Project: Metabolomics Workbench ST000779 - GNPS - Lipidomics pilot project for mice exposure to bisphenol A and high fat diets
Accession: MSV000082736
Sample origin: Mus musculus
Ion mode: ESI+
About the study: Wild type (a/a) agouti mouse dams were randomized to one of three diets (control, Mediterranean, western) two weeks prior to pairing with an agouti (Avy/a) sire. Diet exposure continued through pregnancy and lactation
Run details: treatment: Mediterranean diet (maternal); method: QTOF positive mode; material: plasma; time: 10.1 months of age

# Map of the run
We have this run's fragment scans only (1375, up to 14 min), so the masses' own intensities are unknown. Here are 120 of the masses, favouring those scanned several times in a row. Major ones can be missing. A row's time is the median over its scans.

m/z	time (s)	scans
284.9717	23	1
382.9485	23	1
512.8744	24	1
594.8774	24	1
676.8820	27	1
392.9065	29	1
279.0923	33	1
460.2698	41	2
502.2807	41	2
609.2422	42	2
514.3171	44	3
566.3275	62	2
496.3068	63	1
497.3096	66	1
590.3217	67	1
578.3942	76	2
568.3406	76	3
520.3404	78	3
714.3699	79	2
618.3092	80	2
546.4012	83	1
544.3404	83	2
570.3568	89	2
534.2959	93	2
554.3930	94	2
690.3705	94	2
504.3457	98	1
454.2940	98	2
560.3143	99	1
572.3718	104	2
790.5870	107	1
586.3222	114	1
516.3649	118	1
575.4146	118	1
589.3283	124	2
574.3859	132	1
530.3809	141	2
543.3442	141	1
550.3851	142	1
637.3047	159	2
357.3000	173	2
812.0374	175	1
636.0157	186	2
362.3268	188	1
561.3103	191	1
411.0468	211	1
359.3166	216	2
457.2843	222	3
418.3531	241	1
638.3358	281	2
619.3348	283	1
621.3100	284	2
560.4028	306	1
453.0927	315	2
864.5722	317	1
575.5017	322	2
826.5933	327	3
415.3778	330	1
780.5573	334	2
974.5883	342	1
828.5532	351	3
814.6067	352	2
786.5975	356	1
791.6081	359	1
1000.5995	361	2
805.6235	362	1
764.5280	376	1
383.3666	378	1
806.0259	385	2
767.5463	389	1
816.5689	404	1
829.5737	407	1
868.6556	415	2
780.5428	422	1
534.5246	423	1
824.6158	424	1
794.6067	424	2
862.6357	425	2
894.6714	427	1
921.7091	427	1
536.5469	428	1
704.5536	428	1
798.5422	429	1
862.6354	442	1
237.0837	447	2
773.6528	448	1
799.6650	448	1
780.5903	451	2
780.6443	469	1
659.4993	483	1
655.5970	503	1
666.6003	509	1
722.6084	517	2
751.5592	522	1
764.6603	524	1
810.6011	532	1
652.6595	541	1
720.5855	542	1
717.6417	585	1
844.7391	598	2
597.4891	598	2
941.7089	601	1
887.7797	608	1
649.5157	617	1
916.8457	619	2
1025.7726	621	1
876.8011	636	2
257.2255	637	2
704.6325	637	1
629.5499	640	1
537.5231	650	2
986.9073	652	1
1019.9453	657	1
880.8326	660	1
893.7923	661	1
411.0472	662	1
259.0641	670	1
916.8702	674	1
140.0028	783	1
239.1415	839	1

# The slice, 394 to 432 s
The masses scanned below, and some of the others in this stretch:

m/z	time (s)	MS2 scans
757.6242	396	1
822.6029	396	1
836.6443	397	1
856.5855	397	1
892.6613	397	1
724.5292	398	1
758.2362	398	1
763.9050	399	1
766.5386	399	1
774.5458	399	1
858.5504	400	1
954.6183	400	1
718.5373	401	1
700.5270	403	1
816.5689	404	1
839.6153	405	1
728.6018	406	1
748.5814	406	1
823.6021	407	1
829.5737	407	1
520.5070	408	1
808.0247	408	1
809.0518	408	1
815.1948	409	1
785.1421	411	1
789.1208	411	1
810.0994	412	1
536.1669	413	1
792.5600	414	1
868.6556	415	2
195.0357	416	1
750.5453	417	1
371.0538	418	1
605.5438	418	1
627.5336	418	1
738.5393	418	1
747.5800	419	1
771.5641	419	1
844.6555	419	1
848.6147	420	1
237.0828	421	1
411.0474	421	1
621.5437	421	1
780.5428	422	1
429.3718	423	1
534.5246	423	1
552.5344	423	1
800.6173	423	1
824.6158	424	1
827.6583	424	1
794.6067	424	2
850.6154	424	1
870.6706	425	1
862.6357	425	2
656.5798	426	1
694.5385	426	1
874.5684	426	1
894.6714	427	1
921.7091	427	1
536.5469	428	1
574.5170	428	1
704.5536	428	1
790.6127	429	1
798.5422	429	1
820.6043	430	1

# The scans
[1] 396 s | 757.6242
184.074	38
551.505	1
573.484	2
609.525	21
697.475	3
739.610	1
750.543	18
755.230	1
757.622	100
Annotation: SM 38:2;O2, C43H85N2O6P, [M+H]+; sphingomyelin by its class-specific fragments.
Annotated peaks: 757.622 C43H86N2O6P+ (precursor); 184.074 C5H15NO4P+

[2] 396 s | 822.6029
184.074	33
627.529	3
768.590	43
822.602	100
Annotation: Likely formula C47H84NO8P ([M+H]+, ion C47H85NO8P+). Estimated probability 0.72.
Annotated peaks: 822.602 C47H85NO8P+ (precursor); 768.590 C44H83NO7P+; 184.074 C5H15NO4P+

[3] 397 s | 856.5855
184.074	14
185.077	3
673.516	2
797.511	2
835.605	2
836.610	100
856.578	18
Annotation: Best ion formula, uncertain: C48H84NNaO8P+. A better scan would help confirm this. Some main peaks are unassigned, so the spectrum may be mixed.

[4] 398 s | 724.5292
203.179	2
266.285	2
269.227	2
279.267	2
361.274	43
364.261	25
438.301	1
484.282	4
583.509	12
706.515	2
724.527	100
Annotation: Composition C41H75NO7P+; not identified further. Estimated probability 1.00.
Annotated peaks: 724.527 C41H75NO7P+ (precursor); 583.509 C39H67O3+; 484.282 C25H43NO6P+; 364.261 C18H39NO4P+; 361.274 C23H37O3+; 266.285 C18H36N+; 203.179 C15H23+

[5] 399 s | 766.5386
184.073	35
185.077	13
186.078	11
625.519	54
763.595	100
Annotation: Best ion formula, uncertain: C43H77NO8P+.

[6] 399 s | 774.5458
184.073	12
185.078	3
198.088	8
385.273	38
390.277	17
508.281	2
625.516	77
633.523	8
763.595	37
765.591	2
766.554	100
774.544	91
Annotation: Composition C45H77NO7P+; not identified further. A better scan would help confirm this.

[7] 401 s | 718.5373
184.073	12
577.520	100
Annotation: Composition C39H77NO8P+; not identified further. Estimated probability 1.00.
Annotated peaks: 577.520 C37H69O4+; 184.073 C5H15NO4P+

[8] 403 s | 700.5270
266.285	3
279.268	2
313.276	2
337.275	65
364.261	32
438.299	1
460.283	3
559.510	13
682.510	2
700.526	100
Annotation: Tentatively the lipid PE O-34:3 (C39H74NO7P, [M+H]+). Estimated probability 0.58.
Annotated peaks: 700.526 C39H75NO7P+ (precursor); 559.510 C37H67O3+; 364.261 C18H39NO4P+; 337.275 C21H37O3+; 266.285 C18H36N+

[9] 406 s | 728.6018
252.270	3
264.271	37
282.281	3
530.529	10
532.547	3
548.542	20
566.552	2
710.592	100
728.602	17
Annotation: Level 3: HexCer 18:1;O2/18:0 | C42H81NO8 | [M+H]+.
Annotated peaks: 728.602 C42H82NO8+ (precursor); 710.592 C42H80NO7+; 548.542 C36H70NO2+; 530.529 C36H68NO+; 264.271 C18H34N+

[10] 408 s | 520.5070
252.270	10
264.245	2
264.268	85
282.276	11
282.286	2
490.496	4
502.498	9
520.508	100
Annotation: Composition C34H66NO2+; not identified further. Estimated probability 1.00.
Annotated peaks: 520.508 C34H66NO2+ (precursor); 502.498 C34H64NO+; 490.496 C33H64NO+; 264.268 C18H34N+; 252.270 C17H34N+

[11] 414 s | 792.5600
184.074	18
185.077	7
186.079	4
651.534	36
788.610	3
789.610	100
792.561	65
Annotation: Composition C45H79NO8P+; not identified further. A better scan would help confirm this.

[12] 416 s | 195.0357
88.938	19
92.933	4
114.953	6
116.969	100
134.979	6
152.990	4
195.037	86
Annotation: Reads as inorganic or metal-containing ion. Estimated probability 0.80.

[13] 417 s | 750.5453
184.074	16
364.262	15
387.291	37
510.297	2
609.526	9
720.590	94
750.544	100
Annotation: Composition C43H77NO7P+; not identified further.

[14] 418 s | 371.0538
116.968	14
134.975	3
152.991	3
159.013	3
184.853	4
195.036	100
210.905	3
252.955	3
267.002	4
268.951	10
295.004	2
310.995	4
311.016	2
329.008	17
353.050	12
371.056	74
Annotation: Reads as metal adduct ion. Estimated probability 0.78.

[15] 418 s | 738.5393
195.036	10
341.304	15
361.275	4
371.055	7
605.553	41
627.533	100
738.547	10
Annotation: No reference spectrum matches. Tentative formulas, best first: C40H78NNaO7P+, score 0.10.

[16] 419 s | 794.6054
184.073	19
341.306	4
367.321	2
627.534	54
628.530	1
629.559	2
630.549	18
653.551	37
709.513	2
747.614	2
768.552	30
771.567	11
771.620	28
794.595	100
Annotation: Tentatively the lipid PC O-38:5 (C46H84NO7P, [M+H]+). A better scan would help confirm this. Estimated probability 0.60.
Annotated peaks: 630.549 C40H72NO4+; 627.534 C41H71O4+; 341.306 C21H41O3+; 184.073 C5H15NO4P+

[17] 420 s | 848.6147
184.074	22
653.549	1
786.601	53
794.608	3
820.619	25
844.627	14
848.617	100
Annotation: Best ion formula, uncertain: C49H87NO8P+.

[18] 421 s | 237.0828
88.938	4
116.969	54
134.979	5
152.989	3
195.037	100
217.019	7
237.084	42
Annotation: Reads as inorganic or metal-containing ion. Estimated probability 0.93.

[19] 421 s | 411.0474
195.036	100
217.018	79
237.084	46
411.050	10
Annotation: Best ion formula, uncertain: C24H11O7+. Possibly formed in the source. Some main peaks are unassigned, so the spectrum may be mixed.

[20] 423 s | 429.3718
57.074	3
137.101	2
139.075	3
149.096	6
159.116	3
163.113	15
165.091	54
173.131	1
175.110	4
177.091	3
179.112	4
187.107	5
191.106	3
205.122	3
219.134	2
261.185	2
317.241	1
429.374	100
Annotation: Composition C29H49O2+; not identified further. Estimated probability 0.98.
Possible structures for C29H48O2 [M+H]+ (probability): Cc1c(C)c2c(c(C)c1O)CCC(C)(C=CCC(C)CCCC(C)CCCC(C)C)O2 0.26; not listed 0.74
Annotated peaks: 429.374 C29H49O2+ (precursor); 205.122 C13H17O2+; 191.106 C12H15O2+; 177.091 C11H13O2+; 165.091 C10H13O2+; 163.113 C11H15O+; 149.096 C10H13O+; 139.075 C8H11O2+

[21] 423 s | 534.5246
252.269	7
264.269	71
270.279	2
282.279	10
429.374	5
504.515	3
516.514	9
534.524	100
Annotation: Composition C35H68NO2+; not identified further. Estimated probability 1.00.
Annotated peaks: 534.524 C35H68NO2+ (precursor); 516.514 C35H66NO+; 282.279 C18H36NO+; 264.269 C18H34N+; 252.269 C17H34N+

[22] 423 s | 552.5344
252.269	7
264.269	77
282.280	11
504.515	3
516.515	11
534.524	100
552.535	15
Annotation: Cer 18:1;O2/17:0, C35H69NO3, [M+H]+; ceramide by its class-specific fragments.
Annotated peaks: 552.535 C35H70NO3+ (precursor); 534.524 C35H68NO2+; 516.515 C35H66NO+; 282.280 C18H36NO+; 264.269 C18H34N+; 252.269 C17H34N+

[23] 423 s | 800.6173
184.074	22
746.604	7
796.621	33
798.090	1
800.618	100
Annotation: Best ion formula, uncertain: C45H87NO8P+.

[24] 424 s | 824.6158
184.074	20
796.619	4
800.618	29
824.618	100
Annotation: Best ion formula, uncertain: C47H87NO8P+.

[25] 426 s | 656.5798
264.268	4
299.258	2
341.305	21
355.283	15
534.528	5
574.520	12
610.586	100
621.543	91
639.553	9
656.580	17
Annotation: Reads as inorganic or metal-containing ion. Estimated probability 0.80.

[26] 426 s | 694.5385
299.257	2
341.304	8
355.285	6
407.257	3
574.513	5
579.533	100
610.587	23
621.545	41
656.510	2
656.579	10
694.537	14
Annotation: Composition C37H77NO8P+; not identified further.

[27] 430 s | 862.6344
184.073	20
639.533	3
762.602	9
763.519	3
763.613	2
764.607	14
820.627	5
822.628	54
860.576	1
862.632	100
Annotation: Best ion formula, uncertain: C50H89NO8P+.

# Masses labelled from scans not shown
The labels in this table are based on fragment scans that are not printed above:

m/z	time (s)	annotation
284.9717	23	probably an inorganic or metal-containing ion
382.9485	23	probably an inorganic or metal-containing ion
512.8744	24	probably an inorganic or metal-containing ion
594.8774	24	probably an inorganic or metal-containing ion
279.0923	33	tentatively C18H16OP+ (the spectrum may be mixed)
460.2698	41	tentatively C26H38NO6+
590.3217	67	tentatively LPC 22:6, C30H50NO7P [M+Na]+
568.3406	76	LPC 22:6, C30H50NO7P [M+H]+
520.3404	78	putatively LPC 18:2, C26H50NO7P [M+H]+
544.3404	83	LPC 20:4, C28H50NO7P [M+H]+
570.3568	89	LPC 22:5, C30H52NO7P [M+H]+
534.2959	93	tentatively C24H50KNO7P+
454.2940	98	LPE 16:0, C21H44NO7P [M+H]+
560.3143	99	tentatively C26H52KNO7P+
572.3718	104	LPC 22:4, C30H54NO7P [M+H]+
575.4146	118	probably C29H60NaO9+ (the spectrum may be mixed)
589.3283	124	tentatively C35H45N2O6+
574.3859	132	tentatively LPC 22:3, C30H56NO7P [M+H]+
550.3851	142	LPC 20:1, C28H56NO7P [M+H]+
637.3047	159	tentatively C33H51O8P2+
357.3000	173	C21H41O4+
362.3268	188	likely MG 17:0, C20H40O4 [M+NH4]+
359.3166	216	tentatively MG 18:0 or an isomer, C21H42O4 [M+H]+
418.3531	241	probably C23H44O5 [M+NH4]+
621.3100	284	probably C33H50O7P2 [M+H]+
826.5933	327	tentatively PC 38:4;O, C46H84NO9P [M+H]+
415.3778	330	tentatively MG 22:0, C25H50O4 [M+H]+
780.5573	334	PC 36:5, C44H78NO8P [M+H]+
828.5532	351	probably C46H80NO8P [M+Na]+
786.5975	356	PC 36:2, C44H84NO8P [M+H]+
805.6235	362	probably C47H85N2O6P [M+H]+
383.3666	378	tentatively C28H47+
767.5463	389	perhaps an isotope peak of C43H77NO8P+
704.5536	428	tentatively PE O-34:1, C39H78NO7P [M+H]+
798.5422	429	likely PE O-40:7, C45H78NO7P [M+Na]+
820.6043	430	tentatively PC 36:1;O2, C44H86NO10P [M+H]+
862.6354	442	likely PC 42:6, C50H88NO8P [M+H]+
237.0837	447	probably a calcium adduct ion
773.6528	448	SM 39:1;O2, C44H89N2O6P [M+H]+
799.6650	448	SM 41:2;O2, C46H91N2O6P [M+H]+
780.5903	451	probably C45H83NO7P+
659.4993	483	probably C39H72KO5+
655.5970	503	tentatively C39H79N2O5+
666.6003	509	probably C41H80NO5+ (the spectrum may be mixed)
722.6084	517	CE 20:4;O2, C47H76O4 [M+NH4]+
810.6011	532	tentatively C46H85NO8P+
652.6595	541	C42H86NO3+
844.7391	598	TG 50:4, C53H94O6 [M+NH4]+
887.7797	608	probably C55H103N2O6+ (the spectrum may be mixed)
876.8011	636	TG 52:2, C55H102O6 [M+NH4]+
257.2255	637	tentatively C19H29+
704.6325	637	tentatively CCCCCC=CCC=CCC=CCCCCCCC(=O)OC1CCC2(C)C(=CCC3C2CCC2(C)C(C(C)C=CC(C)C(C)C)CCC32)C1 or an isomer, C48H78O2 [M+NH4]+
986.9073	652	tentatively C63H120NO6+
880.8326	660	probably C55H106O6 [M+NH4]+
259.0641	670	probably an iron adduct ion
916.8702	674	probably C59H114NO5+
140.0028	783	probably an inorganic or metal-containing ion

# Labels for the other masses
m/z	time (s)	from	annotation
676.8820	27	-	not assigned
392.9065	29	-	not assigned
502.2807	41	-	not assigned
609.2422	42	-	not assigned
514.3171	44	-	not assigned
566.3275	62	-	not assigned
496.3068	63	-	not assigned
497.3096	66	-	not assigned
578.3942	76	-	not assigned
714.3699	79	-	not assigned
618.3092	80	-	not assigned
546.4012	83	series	probably an ethoxylated polymer, in a series 44.026 Da apart in neutral mass
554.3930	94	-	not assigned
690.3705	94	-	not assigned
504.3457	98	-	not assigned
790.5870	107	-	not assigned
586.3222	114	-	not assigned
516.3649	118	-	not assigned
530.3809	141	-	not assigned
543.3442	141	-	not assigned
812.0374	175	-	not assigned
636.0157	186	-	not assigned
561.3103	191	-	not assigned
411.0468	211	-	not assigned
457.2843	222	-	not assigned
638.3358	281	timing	probably [M+NH4]+ of the molecule that gives 621.3100 (C33H50O7P2)
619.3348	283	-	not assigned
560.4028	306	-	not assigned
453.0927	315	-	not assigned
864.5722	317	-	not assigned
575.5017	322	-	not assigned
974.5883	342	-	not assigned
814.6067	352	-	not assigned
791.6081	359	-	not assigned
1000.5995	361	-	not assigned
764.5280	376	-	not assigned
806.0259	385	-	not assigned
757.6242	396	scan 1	SM 38:2;O2, C43H85N2O6P [M+H]+
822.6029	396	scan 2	probably C47H84NO8P [M+H]+
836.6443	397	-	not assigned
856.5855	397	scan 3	tentatively C48H84NNaO8P+ (the spectrum may be mixed)
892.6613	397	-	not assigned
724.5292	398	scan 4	C41H75NO7P+
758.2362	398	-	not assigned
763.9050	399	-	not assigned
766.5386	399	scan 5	tentatively C43H77NO8P+
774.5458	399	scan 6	probably C45H77NO7P+
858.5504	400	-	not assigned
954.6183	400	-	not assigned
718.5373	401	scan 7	C39H77NO8P+
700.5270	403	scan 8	tentatively PE O-34:3, C39H74NO7P [M+H]+
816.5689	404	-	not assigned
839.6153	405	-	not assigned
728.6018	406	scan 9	HexCer 18:1;O2/18:0, C42H81NO8 [M+H]+
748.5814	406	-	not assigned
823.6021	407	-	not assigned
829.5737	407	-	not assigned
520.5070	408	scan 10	C34H66NO2+
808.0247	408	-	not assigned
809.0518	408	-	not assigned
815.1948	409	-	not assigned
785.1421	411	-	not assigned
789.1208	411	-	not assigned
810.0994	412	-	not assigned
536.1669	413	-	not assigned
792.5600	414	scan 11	probably C45H79NO8P+
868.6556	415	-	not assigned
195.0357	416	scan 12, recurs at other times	probably an inorganic or metal-containing ion (perhaps background, or a peak's tail)
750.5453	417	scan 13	probably C43H77NO7P+
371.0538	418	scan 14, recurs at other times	probably a metal adduct ion (perhaps background, or a peak's tail)
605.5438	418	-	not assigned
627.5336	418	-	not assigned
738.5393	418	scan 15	not assigned
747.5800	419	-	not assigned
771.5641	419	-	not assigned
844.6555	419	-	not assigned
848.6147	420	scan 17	tentatively C49H87NO8P+
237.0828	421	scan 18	probably an inorganic or metal-containing ion
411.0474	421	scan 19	tentatively C24H11O7+ (the spectrum may be mixed)
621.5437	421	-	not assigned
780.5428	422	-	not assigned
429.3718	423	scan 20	C29H49O2+
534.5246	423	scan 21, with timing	probably [M+H-H2O]+ of the molecule that gives 552.5344 (Cer 18:1;O2/17:0)
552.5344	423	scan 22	Cer 18:1;O2/17:0, C35H69NO3 [M+H]+
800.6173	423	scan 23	tentatively C45H87NO8P+
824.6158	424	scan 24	tentatively C47H87NO8P+
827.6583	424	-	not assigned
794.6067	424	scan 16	tentatively PC O-38:5, C46H84NO7P [M+H]+
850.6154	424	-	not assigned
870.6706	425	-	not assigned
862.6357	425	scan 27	tentatively C50H89NO8P+
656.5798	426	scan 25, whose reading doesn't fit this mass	not assigned
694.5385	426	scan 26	probably C37H77NO8P+
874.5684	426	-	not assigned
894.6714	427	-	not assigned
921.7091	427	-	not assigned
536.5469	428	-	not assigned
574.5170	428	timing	probably [M+Na]+ of the molecule that gives 552.5344 (Cer 18:1;O2/17:0)
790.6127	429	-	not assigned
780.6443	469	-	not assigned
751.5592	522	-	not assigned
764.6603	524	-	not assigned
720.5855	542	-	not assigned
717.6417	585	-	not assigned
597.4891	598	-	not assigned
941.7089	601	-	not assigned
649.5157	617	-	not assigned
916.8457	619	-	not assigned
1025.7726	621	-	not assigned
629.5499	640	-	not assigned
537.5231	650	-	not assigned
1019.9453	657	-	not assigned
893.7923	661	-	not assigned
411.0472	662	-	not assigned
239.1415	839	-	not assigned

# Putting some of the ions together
- At 284 s, 2 masses probably come from one molecule, C33H50O7P2: 621.3100 [M+H]+ and 638.3358 [M+NH4]+.
- At 423 s, 3 masses probably come from one molecule, Cer 18:1;O2/17:0 (C35H69NO3): 552.5344 [M+H]+, 574.5170 [M+Na]+ and 534.5246 [M+H-H2O]+.